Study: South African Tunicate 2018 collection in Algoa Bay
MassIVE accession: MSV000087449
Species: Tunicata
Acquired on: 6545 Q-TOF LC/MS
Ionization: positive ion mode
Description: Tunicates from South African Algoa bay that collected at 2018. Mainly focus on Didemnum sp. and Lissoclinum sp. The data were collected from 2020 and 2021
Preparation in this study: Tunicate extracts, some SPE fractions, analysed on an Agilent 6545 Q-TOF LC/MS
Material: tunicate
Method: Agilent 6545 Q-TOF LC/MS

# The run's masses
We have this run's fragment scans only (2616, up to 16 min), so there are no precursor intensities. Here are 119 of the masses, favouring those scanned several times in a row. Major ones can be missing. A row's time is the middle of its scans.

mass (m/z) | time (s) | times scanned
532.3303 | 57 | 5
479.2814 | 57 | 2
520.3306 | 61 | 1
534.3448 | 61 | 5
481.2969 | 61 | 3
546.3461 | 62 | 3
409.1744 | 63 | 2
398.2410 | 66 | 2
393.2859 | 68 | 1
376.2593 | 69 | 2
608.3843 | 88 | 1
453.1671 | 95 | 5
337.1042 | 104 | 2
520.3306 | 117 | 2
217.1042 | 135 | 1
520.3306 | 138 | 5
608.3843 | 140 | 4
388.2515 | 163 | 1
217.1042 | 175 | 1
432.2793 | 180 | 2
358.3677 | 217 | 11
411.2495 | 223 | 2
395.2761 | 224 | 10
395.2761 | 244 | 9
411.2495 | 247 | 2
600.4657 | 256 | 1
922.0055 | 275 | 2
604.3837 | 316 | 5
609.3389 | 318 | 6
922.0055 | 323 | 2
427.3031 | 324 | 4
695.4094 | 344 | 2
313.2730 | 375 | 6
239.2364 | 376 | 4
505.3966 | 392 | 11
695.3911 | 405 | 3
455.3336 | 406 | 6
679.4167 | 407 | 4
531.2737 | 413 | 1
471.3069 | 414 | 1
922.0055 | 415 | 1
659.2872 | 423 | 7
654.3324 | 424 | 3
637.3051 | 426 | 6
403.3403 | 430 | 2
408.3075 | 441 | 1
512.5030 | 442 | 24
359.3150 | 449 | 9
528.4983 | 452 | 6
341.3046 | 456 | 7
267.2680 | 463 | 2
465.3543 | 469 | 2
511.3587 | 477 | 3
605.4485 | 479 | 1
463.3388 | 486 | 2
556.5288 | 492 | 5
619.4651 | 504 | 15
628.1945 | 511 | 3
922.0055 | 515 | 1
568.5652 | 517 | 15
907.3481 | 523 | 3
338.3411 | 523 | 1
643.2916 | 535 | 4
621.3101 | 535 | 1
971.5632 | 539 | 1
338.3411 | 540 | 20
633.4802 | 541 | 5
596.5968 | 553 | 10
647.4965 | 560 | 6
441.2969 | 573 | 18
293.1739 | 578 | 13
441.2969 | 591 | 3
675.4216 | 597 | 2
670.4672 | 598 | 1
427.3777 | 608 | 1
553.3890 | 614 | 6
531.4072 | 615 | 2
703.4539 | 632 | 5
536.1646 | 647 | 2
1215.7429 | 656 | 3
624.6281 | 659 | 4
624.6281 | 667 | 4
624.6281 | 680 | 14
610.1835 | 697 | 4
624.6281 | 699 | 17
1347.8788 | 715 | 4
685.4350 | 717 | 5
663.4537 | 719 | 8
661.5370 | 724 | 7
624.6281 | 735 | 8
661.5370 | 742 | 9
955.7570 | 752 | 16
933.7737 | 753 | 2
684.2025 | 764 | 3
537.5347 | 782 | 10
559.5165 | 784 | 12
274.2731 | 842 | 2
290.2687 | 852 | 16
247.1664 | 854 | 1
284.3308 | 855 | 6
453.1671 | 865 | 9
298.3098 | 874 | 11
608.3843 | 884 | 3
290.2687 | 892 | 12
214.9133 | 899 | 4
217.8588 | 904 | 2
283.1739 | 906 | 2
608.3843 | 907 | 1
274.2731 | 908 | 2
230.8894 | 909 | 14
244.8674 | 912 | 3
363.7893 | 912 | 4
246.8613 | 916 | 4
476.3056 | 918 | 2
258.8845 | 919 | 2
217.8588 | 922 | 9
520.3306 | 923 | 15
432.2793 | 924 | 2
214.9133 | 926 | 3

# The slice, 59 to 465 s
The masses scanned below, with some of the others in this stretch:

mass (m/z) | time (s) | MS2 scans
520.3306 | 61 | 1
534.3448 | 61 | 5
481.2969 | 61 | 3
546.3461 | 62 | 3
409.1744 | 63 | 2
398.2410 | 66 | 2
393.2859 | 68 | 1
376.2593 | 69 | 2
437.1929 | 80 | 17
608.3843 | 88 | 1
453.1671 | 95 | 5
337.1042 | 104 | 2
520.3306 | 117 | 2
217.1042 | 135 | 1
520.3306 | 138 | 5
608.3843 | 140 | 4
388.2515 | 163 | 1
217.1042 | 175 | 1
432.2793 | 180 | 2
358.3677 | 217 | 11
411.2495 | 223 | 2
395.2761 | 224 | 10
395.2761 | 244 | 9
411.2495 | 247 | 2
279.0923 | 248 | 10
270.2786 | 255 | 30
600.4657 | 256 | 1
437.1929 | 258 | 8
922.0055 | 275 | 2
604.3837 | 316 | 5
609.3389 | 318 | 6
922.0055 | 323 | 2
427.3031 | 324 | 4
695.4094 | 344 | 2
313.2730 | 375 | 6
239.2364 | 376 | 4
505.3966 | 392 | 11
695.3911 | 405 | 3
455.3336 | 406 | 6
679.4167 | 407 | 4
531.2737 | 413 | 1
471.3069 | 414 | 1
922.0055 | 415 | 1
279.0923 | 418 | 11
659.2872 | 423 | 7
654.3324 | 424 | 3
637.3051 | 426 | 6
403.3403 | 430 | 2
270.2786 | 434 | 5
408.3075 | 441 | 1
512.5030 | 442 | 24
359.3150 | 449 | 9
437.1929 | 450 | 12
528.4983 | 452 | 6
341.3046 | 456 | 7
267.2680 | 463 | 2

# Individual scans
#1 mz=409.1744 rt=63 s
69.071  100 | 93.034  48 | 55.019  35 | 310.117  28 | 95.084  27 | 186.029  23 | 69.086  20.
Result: Tentative composition C23H25N2O5+. A better scan would help confirm this.
Annotated peaks: 69.071 C5H9+ | 93.034 C6H5O+

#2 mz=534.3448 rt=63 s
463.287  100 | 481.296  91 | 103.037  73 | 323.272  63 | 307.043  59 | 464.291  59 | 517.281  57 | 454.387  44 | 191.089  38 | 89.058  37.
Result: Tentative composition C27H52NO7S+. A better scan would help confirm this.
Annotated peaks: 191.089 C12H15S+ | 323.272 C24H35+ | 454.387 C27H52NO4+ | 463.287 C27H43O4S+ | 481.296 C27H45O5S+

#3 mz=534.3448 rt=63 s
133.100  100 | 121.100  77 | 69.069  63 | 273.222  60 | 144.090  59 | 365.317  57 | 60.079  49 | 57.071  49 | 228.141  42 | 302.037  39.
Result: Tentative composition C27H52NO7S+. A better scan would help confirm this.

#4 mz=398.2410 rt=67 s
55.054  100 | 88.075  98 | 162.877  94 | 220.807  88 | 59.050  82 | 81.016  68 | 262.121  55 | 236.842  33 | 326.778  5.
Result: Ion formula C21H33N3NaO3+; adduct and structure open. Another ion of the same compound would help confirm this.

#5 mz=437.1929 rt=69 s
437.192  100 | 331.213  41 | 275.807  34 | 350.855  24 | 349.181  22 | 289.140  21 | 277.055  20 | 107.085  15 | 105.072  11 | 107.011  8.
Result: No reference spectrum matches. Formula: undetermined. By mass alone: 107.085 C8H11+.

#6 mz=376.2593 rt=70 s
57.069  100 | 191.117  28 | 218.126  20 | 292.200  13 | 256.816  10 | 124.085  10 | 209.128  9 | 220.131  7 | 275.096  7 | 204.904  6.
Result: Tentatively CC(C)(C)C(=O)Nc1cc(NC(=O)C(C)(C)C)cc(NC(=O)C(C)(C)C)c1 (C21H33N3O3, [M+H]+). A better scan would help confirm this.
Annotated peaks: 57.069 C4H9+ | 191.117 C11H15N2O+ | 209.128 C11H17N2O2+
Structure candidates for C21H33N3O3 [M+H]+, most likely first: 0.66 CC(C)(C)C(=O)Nc1cc(NC(=O)C(C)(C)C)cc(NC(=O)C(C)(C)C)c1 | 0.34 something else

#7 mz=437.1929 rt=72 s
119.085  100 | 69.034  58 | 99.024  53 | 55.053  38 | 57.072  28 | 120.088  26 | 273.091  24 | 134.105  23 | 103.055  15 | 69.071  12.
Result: Tentative composition C24H30NaO6+.

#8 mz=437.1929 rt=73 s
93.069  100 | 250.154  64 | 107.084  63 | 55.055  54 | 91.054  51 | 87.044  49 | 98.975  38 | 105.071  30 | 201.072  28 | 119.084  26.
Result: Tentative composition C24H30NaO6+. A better scan would help confirm this.
Annotated peaks: 55.055 C4H7+ | 87.044 C4H7O2+ | 91.054 C7H7+ | 93.069 C7H9+ | 201.072 C7H14NaO5+

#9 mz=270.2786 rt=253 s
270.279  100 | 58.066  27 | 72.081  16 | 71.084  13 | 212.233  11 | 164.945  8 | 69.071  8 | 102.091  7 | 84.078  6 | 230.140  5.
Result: Tentative composition C17H36NO+.
Annotated peaks: 58.066 C3H8N+ | 69.071 C5H9+ | 72.081 C4H10N+ | 102.091 C5H12NO+ | 270.279 C17H36NO+ precursor

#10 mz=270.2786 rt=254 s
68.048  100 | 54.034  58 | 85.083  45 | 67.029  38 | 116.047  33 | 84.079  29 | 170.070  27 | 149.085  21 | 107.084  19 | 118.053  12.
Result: Ion formula C17H36NO+; adduct and structure open. A better scan would help confirm this. Much of the strong signal is not assigned to this ion.

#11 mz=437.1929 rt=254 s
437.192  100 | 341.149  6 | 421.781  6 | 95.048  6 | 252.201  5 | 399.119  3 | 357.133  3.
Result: Tentative composition C24H30NaO6+. A better scan would help confirm this.

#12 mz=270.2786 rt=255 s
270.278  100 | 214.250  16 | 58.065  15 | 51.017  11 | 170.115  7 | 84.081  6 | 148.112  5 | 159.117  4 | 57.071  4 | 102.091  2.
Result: Ion formula C17H36NO+; adduct and structure open. A better scan would help confirm this.

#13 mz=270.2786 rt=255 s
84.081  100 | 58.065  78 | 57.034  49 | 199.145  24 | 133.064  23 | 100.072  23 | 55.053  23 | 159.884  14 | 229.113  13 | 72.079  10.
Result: Tentative composition C17H36NO+.
Annotated peaks: 55.053 C4H7+ | 57.034 C3H5O+ | 58.065 C3H8N+ | 84.081 C5H10N+
Structure candidates for C17H36NO [M]+, most likely first: 0.14 dodecyl-[(E)-3-hydroxyprop-1-enyl]-dimethylazanium, CCCCCCCCCCCC[N+](C)(C)C=CCO | 0.10 dodecyl-dimethyl-(oxiran-2-ylmethyl)azanium, CCCCCCCCCCCC[N+](C)(C)CC1CO1 | 0.05 dodecyl-[(E)-1-hydroxyprop-1-en-2-yl]-dimethylazanium, CCCCCCCCCCCC[N+](C)(C)C(C)=CO | 0.71 something else

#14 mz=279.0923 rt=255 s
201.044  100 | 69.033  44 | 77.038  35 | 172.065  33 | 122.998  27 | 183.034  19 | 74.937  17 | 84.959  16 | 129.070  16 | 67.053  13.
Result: Ion formula C18H16OP+; adduct and structure open.

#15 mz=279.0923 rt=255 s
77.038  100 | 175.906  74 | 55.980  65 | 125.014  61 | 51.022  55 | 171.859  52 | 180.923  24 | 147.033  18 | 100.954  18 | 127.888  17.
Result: Ion formula C18H16OP+; adduct and structure open. A better scan would help confirm this. Much of the strong signal is not assigned to this ion.

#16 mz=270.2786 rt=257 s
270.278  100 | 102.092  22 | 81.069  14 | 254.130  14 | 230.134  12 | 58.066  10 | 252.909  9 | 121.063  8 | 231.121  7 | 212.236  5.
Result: Tentative composition C17H36NO+.

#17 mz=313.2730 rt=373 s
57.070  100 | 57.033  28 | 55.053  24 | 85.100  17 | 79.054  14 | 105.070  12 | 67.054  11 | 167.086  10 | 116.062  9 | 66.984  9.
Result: Ion formula C19H37O3+; adduct and structure open.
Annotated peaks: 55.053 C4H7+ | 57.033 C3H5O+ | 57.070 C4H9+ | 67.054 C5H7+ | 79.054 C6H7+ | 85.100 C6H13+ | 105.070 C8H9+
Structure candidates for C19H36O3 [M+H]+, most likely first: 0.09 Glycidyl Palmitate, CCCCCCCCCCCCCCCC(=O)OCC1CO1 | 0.91 something else

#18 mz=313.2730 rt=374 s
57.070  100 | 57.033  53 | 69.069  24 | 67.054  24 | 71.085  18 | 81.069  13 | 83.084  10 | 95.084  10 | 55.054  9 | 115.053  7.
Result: Ion formula C19H37O3+; adduct and structure open.
Annotated peaks: 55.054 C4H7+ | 57.033 C3H5O+ | 57.070 C4H9+ | 67.054 C5H7+ | 69.069 C5H9+ | 71.085 C5H11+ | 81.069 C6H9+
Structure candidates for C19H36O3 [M+H]+, most likely first: 0.09 Glycidyl Palmitate, CCCCCCCCCCCCCCCC(=O)OCC1CO1 | 0.91 something else

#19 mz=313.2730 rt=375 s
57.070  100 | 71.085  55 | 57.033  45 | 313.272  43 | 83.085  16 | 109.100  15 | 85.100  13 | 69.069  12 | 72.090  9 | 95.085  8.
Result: Ion formula C19H37O3+; adduct and structure open.
Annotated peaks: 57.033 C3H5O+ | 57.070 C4H9+ | 69.069 C5H9+ | 71.085 C5H11+ | 83.085 C6H11+ | 85.100 C6H13+ | 95.085 C7H11+ | 109.100 C8H13+ | 313.272 C19H37O3+ precursor

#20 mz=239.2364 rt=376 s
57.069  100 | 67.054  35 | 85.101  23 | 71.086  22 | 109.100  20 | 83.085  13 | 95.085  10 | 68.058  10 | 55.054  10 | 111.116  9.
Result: Ion formula C16H31O+; adduct and structure open.
Annotated peaks: 55.054 C4H7+ | 57.069 C4H9+ | 67.054 C5H7+ | 71.086 C5H11+ | 83.085 C6H11+ | 85.101 C6H13+ | 95.085 C7H11+

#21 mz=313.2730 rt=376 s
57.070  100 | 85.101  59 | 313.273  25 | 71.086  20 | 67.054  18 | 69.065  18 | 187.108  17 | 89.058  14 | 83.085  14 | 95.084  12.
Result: Ion formula C19H37O3+; adduct and structure open.
Annotated peaks: 57.070 C4H9+ | 67.054 C5H7+ | 71.086 C5H11+ | 83.085 C6H11+ | 85.101 C6H13+ | 313.273 C19H37O3+ precursor

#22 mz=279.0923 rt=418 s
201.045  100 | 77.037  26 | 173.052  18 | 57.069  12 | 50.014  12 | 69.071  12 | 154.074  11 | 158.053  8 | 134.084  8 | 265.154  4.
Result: C18H15OP, seen as [M+H]+; assigned to Triphenylphosphine oxide, O=P(c1ccccc1)(c1ccccc1)c1ccccc1.
Annotated peaks: 201.045 C12H10OP+ (*P(=O)(c1ccccc1)c1ccccc1)
Structure candidates for C18H15OP [M+H]+, most likely first: 1.00 Triphenylphosphine oxide, O=P(c1ccccc1)(c1ccccc1)c1ccccc1 | 0.00 something else

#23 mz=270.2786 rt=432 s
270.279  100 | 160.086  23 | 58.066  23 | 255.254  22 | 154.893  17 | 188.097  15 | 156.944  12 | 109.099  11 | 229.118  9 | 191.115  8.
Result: Tentative composition C17H36NO+. A better scan would help confirm this.

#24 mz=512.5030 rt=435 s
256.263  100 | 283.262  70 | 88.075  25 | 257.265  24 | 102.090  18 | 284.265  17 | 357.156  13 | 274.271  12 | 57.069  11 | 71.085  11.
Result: Ion formula C32H66NO3+; adduct and structure open.
Annotated peaks: 57.069 C4H9+ | 71.085 C5H11+ | 88.075 C4H10NO+ | 256.263 C16H34NO+ | 283.262 C18H35O2+

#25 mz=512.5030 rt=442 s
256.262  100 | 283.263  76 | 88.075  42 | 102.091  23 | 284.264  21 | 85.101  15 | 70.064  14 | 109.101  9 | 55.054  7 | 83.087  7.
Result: Ion formula C32H66NO3+; adduct and structure open.
Annotated peaks: 55.054 C4H7+ | 70.064 C4H8N+ | 85.101 C6H13+ | 88.075 C4H10NO+ | 102.091 C5H12NO+ | 109.101 C8H13+ | 256.262 C16H34NO+ | 283.263 C18H35O2+

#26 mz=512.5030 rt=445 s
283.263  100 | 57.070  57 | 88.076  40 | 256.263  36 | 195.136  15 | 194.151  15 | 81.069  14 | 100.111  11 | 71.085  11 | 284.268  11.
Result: Ion formula C32H66NO3+; adduct and structure open.
Annotated peaks: 57.070 C4H9+ | 71.085 C5H11+ | 81.069 C6H9+ | 256.263 C16H34NO+ | 283.263 C18H35O2+

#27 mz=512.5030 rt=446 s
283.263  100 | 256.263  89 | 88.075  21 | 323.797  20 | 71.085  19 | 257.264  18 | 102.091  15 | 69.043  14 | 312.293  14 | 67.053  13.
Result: Ion formula C32H66NO3+; adduct and structure open.
Annotated peaks: 71.085 C5H11+ | 88.075 C4H10NO+ | 102.091 C5H12NO+ | 256.263 C16H34NO+ | 283.263 C18H35O2+

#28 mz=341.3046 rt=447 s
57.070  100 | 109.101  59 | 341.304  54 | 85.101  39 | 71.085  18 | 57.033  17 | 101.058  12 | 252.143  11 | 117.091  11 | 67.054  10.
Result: Ion formula C21H41O3+; adduct and structure open. Likely class: Glycerolipids.
Annotated peaks: 57.033 C3H5O+ | 57.070 C4H9+ | 67.054 C5H7+ | 71.085 C5H11+ | 85.101 C6H13+ | 109.101 C8H13+ | 117.091 C6H13O2+ | 341.304 C21H41O3+ precursor

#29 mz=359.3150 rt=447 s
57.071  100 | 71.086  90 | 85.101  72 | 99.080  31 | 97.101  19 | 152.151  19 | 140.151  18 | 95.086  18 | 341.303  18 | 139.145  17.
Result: Tentatively the lipid MG 18:0 (C21H42O4, [M+H]+).
Annotated peaks: 57.071 C4H9+ | 71.086 C5H11+ | 85.101 C6H13+ | 95.086 C7H11+ | 97.101 C7H13+ | 99.080 C6H11O+ | 341.303 C21H41O3+

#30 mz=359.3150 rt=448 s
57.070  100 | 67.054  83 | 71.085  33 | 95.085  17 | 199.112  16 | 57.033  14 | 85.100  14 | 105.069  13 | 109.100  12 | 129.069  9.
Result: Level 3: C21H42O4 | [M+H]+ | MG 18:0 or isomer.
Annotated peaks: 57.033 C3H5O+ | 57.070 C4H9+ | 67.054 C5H7+ | 71.085 C5H11+ | 85.100 C6H13+ | 95.085 C7H11+

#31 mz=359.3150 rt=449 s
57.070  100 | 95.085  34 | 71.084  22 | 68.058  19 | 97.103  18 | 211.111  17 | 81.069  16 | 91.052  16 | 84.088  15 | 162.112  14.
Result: Ion formula C21H43O4+; adduct and structure open.
Annotated peaks: 57.070 C4H9+ | 81.069 C6H9+ | 95.085 C7H11+

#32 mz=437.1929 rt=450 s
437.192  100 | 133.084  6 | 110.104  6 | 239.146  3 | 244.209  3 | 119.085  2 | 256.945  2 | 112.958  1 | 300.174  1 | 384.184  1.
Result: Tentative composition C24H30NaO6+. A better scan would help confirm this.

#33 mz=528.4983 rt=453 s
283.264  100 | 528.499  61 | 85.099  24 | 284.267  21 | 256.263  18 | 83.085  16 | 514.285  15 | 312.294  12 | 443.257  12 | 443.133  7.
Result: Tentative composition C32H66NO4+.
Annotated peaks: 83.085 C6H11+ | 256.263 C16H34NO+ | 283.264 C18H35O2+ | 528.499 C32H66NO4+ precursor
Structure candidates for C32H62O4 [M+NH4]+, most likely first: 0.17 4-tetradecanoyloxybutyl tetradecanoate, CCCCCCCCCCCCCC(=O)OCCCCOC(=O)CCCCCCCCCCCCC | 0.07 4-O-decan-2-yl 1-O-octadecyl butanedioate, CCCCCCCCCCCCCCCCCCOC(=O)CCC(=O)OC(C)CCCCCCCC | 0.06 (2-methyl-3-tetradecanoyloxypropyl) tetradecanoate, CCCCCCCCCCCCCC(=O)OCC(C)COC(=O)CCCCCCCCCCCCC | 0.04 1-tridecanoyloxyhexyl tridecanoate, CCCCCCCCCCCCC(=O)OC(CCCCC)OC(=O)CCCCCCCCCCCC | 0.04 ditridecan-5-yl hexanedioate, CCCCCCCCC(CCCC)OC(=O)CCCCC(=O)OC(CCCC)CCCCCCCC | 0.62 something else

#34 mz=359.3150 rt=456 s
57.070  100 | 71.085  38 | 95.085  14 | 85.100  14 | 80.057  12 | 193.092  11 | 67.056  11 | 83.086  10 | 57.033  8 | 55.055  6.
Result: [M+H]+ of MG 18:0, C21H42O4.
Annotated peaks: 55.055 C4H7+ | 57.033 C3H5O+ | 57.070 C4H9+ | 71.085 C5H11+ | 83.086 C6H11+ | 85.100 C6H13+ | 95.085 C7H11+

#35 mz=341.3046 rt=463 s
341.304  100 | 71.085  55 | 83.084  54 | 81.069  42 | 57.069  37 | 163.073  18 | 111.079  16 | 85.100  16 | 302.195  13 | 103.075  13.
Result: Ion formula C21H41O3+; adduct and structure open.

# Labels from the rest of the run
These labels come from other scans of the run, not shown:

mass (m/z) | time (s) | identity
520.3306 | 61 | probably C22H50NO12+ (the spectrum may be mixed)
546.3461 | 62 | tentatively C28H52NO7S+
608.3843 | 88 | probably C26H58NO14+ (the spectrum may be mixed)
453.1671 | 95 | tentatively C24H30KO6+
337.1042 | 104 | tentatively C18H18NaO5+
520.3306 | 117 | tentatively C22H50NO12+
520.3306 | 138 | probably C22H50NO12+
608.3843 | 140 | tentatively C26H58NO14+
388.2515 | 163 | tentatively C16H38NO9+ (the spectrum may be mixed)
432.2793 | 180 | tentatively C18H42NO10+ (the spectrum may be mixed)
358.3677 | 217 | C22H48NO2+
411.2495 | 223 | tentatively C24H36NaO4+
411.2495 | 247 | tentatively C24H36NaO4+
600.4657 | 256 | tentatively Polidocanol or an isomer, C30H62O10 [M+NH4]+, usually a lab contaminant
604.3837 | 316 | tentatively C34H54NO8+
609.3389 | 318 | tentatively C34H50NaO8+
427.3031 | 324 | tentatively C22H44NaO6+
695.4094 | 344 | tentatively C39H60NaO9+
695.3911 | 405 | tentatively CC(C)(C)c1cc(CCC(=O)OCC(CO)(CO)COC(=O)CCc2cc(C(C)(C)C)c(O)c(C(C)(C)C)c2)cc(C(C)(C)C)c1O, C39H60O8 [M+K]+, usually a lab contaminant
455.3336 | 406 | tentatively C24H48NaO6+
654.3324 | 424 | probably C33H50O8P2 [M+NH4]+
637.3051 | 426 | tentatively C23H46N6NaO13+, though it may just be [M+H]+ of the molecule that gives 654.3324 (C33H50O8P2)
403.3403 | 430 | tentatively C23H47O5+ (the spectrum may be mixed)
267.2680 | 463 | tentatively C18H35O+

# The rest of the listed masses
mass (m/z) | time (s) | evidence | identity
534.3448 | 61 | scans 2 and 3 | tentatively C27H52NO7S+
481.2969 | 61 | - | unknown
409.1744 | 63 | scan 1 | tentatively C23H25N2O5+
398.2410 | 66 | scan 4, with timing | probably [M+Na]+ of the molecule that gives 376.2593 (C21H33N3O3), usually a lab contaminant
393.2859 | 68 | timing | probably [M+NH4]+ of the molecule that gives 376.2593 (C21H33N3O3), usually a lab contaminant
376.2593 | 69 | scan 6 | tentatively CC(C)(C)C(=O)Nc1cc(NC(=O)C(C)(C)C)cc(NC(=O)C(C)(C)C)c1, C21H33N3O3 [M+H]+, usually a lab contaminant
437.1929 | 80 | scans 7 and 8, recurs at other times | tentatively C24H30NaO6+ (perhaps background, or a peak's tail)
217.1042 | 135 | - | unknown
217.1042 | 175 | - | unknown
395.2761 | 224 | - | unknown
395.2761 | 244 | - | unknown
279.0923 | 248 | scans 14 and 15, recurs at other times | probably C18H16OP+ (perhaps background, or a peak's tail)
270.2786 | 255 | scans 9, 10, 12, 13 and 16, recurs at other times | tentatively C17H36NO+ (perhaps background, or a peak's tail)
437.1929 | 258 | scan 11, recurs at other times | tentatively C24H30NaO6+ (perhaps background, or a peak's tail)
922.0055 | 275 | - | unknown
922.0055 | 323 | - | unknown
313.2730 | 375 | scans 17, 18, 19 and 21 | C19H37O3+
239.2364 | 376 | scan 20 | C16H31O+
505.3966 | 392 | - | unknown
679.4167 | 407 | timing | probably [M+Na]+ of the molecule that gives 695.3911 (C39H60O8), usually a lab contaminant
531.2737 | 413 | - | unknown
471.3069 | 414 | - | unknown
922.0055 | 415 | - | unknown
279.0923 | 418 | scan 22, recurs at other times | Triphenylphosphine oxide, C18H15OP [M+H]+, usually a lab contaminant (perhaps background, or a peak's tail)
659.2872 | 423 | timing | probably [M+Na]+ of the molecule that gives 654.3324 (C33H50O8P2)
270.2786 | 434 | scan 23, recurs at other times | tentatively C17H36NO+ (perhaps background, or a peak's tail)
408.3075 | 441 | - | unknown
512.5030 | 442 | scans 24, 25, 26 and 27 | C32H66NO3+
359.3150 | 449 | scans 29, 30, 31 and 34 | MG 18:0, C21H42O4 [M+H]+
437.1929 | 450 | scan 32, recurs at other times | tentatively C24H30NaO6+ (perhaps background, or a peak's tail)
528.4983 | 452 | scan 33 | tentatively C32H66NO4+
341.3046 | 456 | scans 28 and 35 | C21H41O3+

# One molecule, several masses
- At 69 s, 3 masses probably come from one molecule, tentatively CC(C)(C)C(=O)Nc1cc(NC(=O)C(C)(C)C)cc(NC(=O)C(C)(C)C)c1 (C21H33N3O3), usually a lab contaminant: 376.2593 [M+H]+, 398.2410 [M+Na]+ and 393.2859 [M+NH4]+.
- At 405 s, 2 masses probably come from one molecule, tentatively CC(C)(C)c1cc(CCC(=O)OCC(CO)(CO)COC(=O)CCc2cc(C(C)(C)C)c(O)c(C(C)(C)C)c2)cc(C(C)(C)C)c1O (C39H60O8), usually a lab contaminant: 695.3911 [M+K]+ and 679.4167 [M+Na]+.
- At 424 s, 2 masses probably come from one molecule, C33H50O8P2: 654.3324 [M+NH4]+ and 659.2872 [M+Na]+.